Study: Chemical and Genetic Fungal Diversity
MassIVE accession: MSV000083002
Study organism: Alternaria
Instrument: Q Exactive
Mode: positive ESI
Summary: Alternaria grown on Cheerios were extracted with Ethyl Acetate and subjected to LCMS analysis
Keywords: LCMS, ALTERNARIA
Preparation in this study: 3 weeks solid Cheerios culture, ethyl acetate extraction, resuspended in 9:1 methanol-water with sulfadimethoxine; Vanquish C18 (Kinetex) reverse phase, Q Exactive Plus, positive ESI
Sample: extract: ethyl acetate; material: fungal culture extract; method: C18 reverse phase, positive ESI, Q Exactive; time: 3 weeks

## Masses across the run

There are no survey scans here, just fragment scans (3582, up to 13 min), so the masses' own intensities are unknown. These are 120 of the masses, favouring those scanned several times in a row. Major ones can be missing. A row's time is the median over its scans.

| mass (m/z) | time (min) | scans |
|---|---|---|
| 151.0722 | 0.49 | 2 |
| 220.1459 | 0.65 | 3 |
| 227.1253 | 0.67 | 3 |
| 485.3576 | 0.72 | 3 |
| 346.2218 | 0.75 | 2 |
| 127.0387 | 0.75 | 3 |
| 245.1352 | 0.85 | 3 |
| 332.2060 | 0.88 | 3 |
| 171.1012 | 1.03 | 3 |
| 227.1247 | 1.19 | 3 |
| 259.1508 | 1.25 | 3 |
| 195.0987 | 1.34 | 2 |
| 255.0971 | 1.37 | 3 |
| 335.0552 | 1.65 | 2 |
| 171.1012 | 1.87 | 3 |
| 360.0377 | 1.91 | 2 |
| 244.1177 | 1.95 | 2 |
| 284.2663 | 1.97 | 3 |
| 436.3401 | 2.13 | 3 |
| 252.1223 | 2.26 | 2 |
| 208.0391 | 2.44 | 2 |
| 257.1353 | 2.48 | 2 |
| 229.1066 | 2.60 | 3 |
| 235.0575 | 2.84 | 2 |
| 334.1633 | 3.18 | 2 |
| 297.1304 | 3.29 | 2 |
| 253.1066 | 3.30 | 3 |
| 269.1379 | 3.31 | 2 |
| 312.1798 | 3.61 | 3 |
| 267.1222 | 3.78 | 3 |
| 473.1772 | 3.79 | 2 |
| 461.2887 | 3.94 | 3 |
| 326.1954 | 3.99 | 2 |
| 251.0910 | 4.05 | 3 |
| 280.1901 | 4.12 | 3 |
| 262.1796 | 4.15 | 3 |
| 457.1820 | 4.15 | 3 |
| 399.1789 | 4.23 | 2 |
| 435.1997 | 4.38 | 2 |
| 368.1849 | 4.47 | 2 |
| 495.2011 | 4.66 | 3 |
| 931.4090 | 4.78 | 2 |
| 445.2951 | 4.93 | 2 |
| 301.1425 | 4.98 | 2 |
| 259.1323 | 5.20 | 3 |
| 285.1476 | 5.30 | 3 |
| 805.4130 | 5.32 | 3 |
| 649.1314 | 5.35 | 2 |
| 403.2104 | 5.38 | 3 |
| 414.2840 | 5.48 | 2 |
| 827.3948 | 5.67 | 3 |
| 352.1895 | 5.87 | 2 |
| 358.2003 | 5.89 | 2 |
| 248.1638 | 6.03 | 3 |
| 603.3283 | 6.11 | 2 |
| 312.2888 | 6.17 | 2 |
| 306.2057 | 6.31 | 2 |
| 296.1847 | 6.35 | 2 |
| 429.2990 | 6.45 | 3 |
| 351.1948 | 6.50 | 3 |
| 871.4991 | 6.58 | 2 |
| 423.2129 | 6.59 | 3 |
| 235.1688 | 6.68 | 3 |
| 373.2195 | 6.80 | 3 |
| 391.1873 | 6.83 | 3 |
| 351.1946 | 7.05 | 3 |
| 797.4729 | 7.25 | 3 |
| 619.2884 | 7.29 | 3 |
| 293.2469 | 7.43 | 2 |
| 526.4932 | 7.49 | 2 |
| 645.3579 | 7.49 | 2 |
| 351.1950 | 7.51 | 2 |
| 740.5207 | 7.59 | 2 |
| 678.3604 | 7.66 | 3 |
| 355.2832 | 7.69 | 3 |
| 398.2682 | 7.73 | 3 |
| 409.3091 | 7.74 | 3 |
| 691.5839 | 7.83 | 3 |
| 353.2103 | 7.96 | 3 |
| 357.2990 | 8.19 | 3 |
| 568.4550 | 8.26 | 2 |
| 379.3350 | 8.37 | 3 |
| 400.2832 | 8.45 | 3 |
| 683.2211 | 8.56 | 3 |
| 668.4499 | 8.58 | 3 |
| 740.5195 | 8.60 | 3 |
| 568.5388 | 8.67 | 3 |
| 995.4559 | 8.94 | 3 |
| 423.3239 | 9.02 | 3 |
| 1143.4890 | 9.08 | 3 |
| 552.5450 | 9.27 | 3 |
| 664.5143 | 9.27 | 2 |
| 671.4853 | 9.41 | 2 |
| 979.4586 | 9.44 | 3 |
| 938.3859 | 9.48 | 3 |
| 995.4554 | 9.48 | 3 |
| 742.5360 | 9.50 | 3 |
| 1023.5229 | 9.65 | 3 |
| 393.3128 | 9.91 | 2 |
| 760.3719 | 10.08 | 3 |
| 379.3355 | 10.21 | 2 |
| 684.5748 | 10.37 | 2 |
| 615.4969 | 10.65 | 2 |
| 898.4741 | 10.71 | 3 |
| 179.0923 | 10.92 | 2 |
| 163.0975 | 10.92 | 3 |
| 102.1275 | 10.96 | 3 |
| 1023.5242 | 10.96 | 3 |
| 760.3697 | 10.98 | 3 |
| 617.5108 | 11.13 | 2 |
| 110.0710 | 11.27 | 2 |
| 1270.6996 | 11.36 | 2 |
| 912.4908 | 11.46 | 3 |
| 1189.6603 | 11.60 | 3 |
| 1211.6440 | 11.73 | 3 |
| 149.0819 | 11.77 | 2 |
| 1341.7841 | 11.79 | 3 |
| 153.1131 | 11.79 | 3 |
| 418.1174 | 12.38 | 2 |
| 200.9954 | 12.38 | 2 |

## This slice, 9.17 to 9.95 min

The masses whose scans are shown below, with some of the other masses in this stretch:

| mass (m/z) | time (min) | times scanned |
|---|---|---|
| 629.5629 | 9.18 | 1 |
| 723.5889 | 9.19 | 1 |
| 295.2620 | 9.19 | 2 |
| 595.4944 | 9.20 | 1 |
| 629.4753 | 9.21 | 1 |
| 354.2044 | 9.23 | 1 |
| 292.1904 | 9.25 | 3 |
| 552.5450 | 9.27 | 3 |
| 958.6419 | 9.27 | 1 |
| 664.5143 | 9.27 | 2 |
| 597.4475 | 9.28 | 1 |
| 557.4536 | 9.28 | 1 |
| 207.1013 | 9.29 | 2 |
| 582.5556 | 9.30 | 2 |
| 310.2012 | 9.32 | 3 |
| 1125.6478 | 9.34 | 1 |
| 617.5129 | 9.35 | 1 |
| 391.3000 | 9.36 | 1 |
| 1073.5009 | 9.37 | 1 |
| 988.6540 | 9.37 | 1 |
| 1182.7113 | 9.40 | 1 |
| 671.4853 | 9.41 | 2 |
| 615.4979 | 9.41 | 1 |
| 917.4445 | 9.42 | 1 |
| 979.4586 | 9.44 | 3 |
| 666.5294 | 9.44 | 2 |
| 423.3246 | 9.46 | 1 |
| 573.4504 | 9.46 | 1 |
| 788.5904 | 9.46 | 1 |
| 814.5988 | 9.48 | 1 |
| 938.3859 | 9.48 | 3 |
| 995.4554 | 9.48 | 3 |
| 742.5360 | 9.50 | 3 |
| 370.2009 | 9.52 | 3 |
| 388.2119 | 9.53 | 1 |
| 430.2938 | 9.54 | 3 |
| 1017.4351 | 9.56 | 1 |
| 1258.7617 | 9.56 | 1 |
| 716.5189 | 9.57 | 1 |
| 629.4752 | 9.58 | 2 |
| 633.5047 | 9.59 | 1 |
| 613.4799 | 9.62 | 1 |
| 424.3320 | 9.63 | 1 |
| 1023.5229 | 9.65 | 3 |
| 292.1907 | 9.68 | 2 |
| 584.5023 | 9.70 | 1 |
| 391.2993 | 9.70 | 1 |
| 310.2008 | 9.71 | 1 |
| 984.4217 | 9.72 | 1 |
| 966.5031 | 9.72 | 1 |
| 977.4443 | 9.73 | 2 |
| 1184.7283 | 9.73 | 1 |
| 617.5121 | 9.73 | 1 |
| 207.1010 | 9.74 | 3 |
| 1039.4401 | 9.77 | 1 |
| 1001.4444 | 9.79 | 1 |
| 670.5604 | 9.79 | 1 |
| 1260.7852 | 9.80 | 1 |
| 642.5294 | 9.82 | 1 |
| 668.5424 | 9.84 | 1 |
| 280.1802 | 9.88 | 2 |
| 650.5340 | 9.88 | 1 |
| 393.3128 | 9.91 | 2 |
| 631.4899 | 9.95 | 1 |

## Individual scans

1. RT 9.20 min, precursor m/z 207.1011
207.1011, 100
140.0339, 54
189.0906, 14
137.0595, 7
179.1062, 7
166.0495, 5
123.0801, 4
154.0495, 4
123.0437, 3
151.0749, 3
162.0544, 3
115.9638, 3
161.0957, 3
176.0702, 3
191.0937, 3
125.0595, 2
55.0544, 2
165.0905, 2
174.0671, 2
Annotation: Mass differences fit H2O to 189.0906, CO to 179.1062. Peaks explained: 189.0906 C12H13O2+, 137.0595 C8H9O2+. The ion is C12H15O3+.

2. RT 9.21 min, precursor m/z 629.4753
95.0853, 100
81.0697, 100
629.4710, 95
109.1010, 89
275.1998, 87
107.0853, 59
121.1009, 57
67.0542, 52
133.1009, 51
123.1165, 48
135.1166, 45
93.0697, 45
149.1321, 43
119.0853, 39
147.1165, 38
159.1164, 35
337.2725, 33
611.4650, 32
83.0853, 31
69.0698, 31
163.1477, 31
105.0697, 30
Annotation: Fragment formulas: 95.0853 C7H11+, 81.0697 C6H9+. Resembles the [M+H]+ spectrum of DG 36:6 (m/z 613.4827); the precursor differs by +O. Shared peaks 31, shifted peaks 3. Likely C39H64O6, observed as [M+H]+. Likely change: an extra oxygen (hydroxylated or oxidized form). The formula is firmer than the structure.

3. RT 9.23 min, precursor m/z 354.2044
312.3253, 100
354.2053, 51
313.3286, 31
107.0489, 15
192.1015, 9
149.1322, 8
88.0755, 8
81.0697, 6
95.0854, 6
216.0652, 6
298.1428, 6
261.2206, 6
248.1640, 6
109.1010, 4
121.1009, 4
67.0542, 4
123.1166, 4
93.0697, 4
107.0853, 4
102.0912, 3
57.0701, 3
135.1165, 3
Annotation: Small ions: 149.1322 C11H17+, 107.0489 C7H7O+, 95.0854 C7H11+, 88.0755 C4H10NO+, 81.0697 C6H9+.

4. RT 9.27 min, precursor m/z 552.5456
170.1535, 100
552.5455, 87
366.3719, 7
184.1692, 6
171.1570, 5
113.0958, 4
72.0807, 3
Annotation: Assigned ions: 366.3719 C24H48NO+, 184.1692 C11H22NO+, 170.1535 C10H20NO+, 113.0958 C7H13O+. Likely formula C34H69N3O2 ([M+H]+, ion C34H70N3O2+). Estimated probability 0.81. Likely class: Fatty Acyls.
Ranked candidates for C34H69N3O2 [M+H]+: CCCCCCCCCCCCCCCCCCCC(=O)NCCCCNCCCNC(=O)CCCCCC (in silico) (12%); not listed (88%)

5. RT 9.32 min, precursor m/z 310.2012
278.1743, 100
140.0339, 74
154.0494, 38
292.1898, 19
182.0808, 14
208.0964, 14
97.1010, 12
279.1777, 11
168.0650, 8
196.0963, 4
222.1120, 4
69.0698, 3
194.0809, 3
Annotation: The ion is C17H28NO4+. Estimated probability 1.00.

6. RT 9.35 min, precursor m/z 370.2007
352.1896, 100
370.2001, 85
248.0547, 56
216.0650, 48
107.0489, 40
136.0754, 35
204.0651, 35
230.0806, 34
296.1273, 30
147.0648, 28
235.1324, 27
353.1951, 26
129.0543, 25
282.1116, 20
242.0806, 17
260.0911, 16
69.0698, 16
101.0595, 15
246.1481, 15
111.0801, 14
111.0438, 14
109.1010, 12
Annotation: Fragment formulas: 352.1896 C22H26NO3+, 216.0650 C12H10NO3+. The ion is C22H28NO4+. Estimated probability 1.00.

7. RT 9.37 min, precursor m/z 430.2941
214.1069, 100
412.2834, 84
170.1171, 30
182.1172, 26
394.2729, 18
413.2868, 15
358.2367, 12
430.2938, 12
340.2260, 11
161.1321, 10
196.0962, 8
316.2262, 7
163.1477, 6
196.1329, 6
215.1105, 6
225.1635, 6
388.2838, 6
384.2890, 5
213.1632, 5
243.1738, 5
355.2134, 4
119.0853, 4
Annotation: Assigned product ions: 412.2834 C26H38NO3+, 214.1069 C10H16NO4+, 182.1172 C10H16NO2+, 170.1171 C9H16NO2+. C26H39NO4, [M+H]+, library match (level 2). SMILES CCC(C)c1c(O)c(C(=O)C2C3C(C)CC(C)CC3C=CC2C2(C)OC2C)c(O)n1C

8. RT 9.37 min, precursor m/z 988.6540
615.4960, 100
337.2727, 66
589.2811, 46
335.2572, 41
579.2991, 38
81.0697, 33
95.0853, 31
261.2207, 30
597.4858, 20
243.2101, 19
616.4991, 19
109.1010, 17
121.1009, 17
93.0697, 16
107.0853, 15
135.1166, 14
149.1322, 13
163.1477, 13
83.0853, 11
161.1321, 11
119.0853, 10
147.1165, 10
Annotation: Small ions: 121.1009 C9H13+, 109.1010 C8H13+, 95.0853 C7H11+, 93.0697 C7H9+, 81.0697 C6H9+.

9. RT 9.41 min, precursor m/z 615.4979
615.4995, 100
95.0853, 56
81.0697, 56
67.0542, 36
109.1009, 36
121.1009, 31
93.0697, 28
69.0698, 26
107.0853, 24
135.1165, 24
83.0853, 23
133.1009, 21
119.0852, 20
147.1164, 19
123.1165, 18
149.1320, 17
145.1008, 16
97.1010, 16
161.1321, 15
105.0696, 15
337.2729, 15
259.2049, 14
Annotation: Peaks explained: 109.1009 C8H13+, 95.0853 C7H11+, 81.0697 C6H9+, 67.0542 C5H7+. The ion is C39H67O5+. Estimated probability 0.99. Likely class: Glycerolipids.

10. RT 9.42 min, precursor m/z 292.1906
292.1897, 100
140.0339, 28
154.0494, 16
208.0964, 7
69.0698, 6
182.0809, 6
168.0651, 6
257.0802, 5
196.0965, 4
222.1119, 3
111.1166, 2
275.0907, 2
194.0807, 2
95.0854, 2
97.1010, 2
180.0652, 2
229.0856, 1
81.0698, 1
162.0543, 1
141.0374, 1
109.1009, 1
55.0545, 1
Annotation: Peaks explained: 208.0964 C11H14NO3+, 154.0494 C7H8NO3+, 140.0339 C6H6NO3+. Likely formula C17H25NO3 ([M+H]+, ion C17H26NO3+). Estimated probability 0.94.
Ranked candidates for C17H25NO3 [M+H]+: Fusaricide, CCC1Oc2ccn(O)c(=O)c2C2C(C)CC(C)CC12C (22%); Chromenopyridin A, COn1ccc2c(c1=O)C1C(C)CC(C)CC1(C)C(C)O2 (3%); CCC1CC(C)CC2(C)C(C)Oc3ccn(O)c(=O)c3C12 (in silico) (3%); not listed (72%)

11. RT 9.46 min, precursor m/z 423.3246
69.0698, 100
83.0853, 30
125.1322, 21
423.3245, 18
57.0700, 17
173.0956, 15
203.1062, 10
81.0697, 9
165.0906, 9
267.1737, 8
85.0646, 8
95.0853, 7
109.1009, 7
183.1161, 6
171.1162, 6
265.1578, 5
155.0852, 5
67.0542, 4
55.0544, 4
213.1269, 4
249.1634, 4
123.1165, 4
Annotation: Assigned ions: 125.1322 C9H17+, 83.0853 C6H11+, 69.0698 C5H9+. The ion is C29H43O2+. Estimated probability 0.90.
Ranked candidates for C29H42O2 [M+H]+: COC1CC2(C)C(CCC2C(C)C=CC(C)C(C)C)c2cc3c(c(C)c21)CC(=O)CC3 (in silico) (6%); COC1CC(C(C)C=CC(C)C(C)C)C2(C)CCC3C(=C12)C=CC1=CC(=O)CCC13C (5%); not listed (89%)

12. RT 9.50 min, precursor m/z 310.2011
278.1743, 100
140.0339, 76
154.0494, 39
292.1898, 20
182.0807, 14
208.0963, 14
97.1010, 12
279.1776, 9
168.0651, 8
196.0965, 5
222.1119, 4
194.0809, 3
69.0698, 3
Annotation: The ion is C17H28NO4+. Estimated probability 1.00.

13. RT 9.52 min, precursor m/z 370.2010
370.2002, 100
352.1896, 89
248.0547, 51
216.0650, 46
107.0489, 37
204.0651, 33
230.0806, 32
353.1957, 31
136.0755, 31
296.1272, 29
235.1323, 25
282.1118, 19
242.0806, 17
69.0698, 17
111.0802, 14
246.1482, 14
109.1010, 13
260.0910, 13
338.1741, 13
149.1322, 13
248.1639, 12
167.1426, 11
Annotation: Assigned ions: 352.1896 C22H26NO3+, 216.0650 C12H10NO3+. The ion is C22H28NO4+. Estimated probability 1.00.

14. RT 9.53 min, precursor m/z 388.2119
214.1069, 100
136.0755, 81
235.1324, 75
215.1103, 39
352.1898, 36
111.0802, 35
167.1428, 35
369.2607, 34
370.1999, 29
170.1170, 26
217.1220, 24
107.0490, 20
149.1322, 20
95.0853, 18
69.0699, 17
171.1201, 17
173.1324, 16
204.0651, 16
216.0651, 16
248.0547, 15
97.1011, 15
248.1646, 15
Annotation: Fragment formulas: 214.1069 C10H16NO4+, 136.0755 C8H10NO+. Likely formula C22H29NO5 ([M+H]+, ion C22H30NO5+). Estimated probability 0.95.
Ranked candidates for C22H29NO5 [M+H]+: CCC(C)CC(C)C=C(C)C(O)=C1C(=O)NC(C(O)c2ccc(O)cc2)C1=O (in silico) (13%); not listed (87%)

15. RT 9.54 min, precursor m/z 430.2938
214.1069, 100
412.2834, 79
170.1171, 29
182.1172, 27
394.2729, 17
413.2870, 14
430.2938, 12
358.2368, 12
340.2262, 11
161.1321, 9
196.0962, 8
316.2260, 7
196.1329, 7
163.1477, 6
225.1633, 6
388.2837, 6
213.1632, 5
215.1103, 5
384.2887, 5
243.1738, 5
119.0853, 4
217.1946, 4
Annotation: Fragments: 412.2834 C26H38NO3+, 214.1069 C10H16NO4+. [M+H]+ of C26H39NO4; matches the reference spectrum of CCC(C)c1c(O)c(C(=O)C2C3C(C)CC(C)CC3C=CC2C2(C)OC2C)c(O)n1C.

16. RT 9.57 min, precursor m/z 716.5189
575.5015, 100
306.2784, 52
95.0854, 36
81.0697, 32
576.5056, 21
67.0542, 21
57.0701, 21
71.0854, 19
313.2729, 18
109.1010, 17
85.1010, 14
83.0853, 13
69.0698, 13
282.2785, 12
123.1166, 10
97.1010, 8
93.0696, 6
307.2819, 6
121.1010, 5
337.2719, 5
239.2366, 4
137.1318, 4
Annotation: Assigned ions: 575.5015 C37H67O4+, 306.2784 C20H36NO+, 95.0854 C7H11+. Fragments are those of a phosphatidylethanolamine. Mass fits PE 34:2, C39H74NO8P, as [M+H]+.

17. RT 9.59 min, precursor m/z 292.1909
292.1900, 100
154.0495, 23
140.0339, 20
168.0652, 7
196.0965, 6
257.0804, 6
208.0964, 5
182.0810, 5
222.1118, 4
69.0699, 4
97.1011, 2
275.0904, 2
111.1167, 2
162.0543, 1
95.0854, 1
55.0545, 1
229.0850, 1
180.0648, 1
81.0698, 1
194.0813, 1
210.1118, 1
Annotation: Fragments: 168.0652 C8H10NO3+, 154.0495 C7H8NO3+, 140.0339 C6H6NO3+. Likely formula C17H25NO3 ([M+H]+, ion C17H26NO3+). Estimated probability 0.94.
Ranked candidates for C17H25NO3 [M+H]+: Fusaricide, CCC1Oc2ccn(O)c(=O)c2C2C(C)CC(C)CC12C (22%); Chromenopyridin A, COn1ccc2c(c1=O)C1C(C)CC(C)CC1(C)C(C)O2 (3%); CCC1CC(C)CC2(C)C(C)Oc3ccn(O)c(=O)c3C12 (in silico) (3%); not listed (72%)

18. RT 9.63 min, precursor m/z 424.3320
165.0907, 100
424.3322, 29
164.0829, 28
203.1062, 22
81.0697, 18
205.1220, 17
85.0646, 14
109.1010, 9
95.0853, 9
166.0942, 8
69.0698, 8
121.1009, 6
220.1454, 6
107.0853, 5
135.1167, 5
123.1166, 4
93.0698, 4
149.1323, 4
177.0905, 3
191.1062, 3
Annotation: Fragment formulas: 205.1220 C13H17O2+, 203.1062 C13H15O2+, 165.0907 C10H13O2+, 81.0697 C6H9+. Formula only (level 4): ion C29H44O2+; adduct uncertain.

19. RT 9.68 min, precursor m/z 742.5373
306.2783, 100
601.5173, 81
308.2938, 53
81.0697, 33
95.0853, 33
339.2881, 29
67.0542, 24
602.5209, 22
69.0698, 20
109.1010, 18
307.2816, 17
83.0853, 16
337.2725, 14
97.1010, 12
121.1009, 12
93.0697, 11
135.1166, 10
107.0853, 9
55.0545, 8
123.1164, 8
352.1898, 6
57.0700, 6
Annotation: Assigned product ions: 601.5173 C39H69O4+, 308.2938 C20H38NO+, 306.2783 C20H36NO+. [M+H]+ of PE 36:3, C41H76NO8P (rule-based lipid annotation).

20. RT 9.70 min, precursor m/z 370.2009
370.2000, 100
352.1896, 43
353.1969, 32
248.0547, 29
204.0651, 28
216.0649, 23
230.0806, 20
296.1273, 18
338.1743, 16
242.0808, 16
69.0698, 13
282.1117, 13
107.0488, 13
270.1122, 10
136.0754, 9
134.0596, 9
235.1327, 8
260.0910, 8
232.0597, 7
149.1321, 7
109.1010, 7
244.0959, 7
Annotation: Fragment formulas: 352.1896 C22H26NO3+, 204.0651 C11H10NO3+. The ion is C22H28NO4+. Estimated probability 1.00.

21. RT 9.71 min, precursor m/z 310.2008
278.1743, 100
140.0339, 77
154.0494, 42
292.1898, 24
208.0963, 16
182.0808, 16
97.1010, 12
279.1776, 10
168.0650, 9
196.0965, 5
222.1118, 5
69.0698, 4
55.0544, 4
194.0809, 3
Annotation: Fragment formulas: 292.1898 C17H26NO3+, 278.1743 C16H24NO3+, 154.0494 C7H8NO3+, 140.0339 C6H6NO3+. The ion is C17H28NO4+. Estimated probability 1.00.

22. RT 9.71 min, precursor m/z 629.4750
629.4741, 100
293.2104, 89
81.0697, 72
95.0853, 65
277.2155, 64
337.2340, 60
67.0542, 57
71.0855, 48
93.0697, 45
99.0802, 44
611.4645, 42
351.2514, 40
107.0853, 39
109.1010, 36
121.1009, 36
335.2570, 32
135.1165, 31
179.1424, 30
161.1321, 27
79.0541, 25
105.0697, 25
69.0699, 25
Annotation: Fragment formulas: 277.2155 C18H29O2+, 95.0853 C7H11+, 81.0697 C6H9+, 67.0542 C5H7+. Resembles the [M+H]+ spectrum of DG 36:6 (m/z 613.4827); the precursor differs by +O. (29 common, 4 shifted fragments) That gives C39H64O6 ([M+H]+). The scaffold is a hypothesis.

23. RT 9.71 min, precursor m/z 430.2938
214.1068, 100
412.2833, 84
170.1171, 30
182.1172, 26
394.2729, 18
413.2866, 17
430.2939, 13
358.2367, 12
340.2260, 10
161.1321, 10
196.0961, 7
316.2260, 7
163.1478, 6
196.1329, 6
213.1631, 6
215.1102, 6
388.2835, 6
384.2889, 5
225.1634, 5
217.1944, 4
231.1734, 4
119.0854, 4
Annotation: Assigned product ions: 412.2833 C26H38NO3+, 394.2729 C26H36NO2+, 358.2367 C22H32NO3+, 214.1068 C10H16NO4+, 182.1172 C10H16NO2+, 170.1171 C9H16NO2+. C26H39NO4, [M+H]+, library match (level 2). SMILES CC1CC(C)CC2C=CC(C3(C)OC3C)C(C(=O)c3c(O)c(C(C)CC)n(C)c3O)C12

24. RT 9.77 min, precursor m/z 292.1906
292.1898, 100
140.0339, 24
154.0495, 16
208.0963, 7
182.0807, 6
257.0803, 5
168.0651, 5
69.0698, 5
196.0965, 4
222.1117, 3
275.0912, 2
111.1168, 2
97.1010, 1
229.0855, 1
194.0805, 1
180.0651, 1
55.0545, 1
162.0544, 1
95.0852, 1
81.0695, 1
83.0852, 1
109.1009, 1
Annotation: Assigned ions: 208.0963 C11H14NO3+, 154.0495 C7H8NO3+, 140.0339 C6H6NO3+. The ion is C17H26NO3+. Estimated probability 0.99.

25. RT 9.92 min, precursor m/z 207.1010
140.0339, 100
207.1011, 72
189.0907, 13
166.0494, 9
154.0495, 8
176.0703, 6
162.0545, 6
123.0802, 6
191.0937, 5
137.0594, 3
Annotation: Mass differences fit H2O to 189.0907. Ion formula probably C12H15O3+. A better scan would help confirm this. Some main peaks are unassigned, so the spectrum may be mixed.

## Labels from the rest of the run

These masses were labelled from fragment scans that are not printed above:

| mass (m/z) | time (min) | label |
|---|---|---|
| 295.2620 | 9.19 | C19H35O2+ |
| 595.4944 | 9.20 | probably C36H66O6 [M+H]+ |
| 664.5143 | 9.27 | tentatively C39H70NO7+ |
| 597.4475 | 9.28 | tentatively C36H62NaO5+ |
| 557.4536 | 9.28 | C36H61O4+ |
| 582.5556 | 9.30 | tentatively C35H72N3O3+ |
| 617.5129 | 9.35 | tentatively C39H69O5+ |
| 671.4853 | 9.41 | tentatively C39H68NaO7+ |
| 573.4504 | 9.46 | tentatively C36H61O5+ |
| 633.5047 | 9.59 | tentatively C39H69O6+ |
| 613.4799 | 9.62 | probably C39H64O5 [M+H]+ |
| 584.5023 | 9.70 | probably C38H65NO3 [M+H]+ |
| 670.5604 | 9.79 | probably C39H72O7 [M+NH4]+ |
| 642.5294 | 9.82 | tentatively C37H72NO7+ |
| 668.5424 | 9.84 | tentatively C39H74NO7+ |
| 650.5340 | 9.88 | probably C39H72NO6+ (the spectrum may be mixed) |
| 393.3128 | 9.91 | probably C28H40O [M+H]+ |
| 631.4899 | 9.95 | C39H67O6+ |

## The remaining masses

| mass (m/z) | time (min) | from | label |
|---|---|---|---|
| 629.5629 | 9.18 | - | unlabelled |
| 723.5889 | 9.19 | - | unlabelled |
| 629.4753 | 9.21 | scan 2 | probably C39H64O6 [M+H]+ |
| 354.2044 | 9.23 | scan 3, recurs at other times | unlabelled (perhaps background, or a peak's tail) |
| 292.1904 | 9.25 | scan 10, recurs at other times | probably C17H25NO3 [M+H]+ (perhaps background, or a peak's tail) |
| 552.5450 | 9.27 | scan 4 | probably C34H69N3O2 [M+H]+ |
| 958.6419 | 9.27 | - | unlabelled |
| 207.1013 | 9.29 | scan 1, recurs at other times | probably C12H15O3+ (perhaps background, or a peak's tail) |
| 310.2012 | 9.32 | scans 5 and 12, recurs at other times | C17H28NO4+ (perhaps background, or a peak's tail) |
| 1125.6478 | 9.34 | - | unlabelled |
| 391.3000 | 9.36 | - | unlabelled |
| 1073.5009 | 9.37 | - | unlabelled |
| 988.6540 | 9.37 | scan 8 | unlabelled |
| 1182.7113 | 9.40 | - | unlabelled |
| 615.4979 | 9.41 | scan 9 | C39H67O5+ |
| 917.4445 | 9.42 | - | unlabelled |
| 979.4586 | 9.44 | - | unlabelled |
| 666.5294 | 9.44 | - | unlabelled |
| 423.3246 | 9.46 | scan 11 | C29H43O2+ |
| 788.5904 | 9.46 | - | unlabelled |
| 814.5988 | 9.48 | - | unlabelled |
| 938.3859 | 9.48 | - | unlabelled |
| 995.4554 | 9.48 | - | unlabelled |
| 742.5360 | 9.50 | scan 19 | PE 36:3, C41H76NO8P [M+H]+ |
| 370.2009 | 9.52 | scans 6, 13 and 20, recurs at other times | C22H28NO4+ (perhaps background, or a peak's tail) |
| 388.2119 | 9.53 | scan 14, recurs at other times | probably C22H29NO5 [M+H]+ (perhaps background, or a peak's tail) |
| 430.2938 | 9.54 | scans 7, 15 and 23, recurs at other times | putatively CCC(C)c1c(O)c(C(=O)C2C3C(C)CC(C)CC3C=CC2C2(C)OC2C)c(O)n1C, C26H39NO4 [M+H]+ (perhaps background, or a peak's tail) |
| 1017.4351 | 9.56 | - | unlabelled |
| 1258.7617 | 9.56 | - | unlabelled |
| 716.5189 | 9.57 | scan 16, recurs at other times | PE 34:2, C39H74NO8P [M+H]+ (perhaps background, or a peak's tail) |
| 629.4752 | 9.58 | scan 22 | probably C39H64O6 [M+H]+ |
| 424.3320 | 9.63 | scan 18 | C29H44O2+ |
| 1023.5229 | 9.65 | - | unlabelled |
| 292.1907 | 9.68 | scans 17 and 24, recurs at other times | probably C17H25NO3 [M+H]+ (perhaps background, or a peak's tail) |
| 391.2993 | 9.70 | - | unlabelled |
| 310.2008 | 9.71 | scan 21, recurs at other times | C17H28NO4+ (perhaps background, or a peak's tail) |
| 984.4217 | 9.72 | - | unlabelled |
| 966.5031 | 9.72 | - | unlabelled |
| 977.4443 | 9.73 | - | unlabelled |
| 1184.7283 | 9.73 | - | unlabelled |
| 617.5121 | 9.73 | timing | probably [M+H-2H2O]+ of the molecule that gives 670.5604 (C39H72O7) |
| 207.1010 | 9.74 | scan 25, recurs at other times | tentatively C12H15O3+ (the spectrum may be mixed) (perhaps background, or a peak's tail) |
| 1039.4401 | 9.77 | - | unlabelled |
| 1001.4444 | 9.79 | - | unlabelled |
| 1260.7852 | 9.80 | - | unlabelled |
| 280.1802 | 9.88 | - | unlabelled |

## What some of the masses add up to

- At 9.79 min, 2 masses probably come from one molecule, C39H72O7: 670.5604 [M+NH4]+ and 617.5121 [M+H-2H2O]+.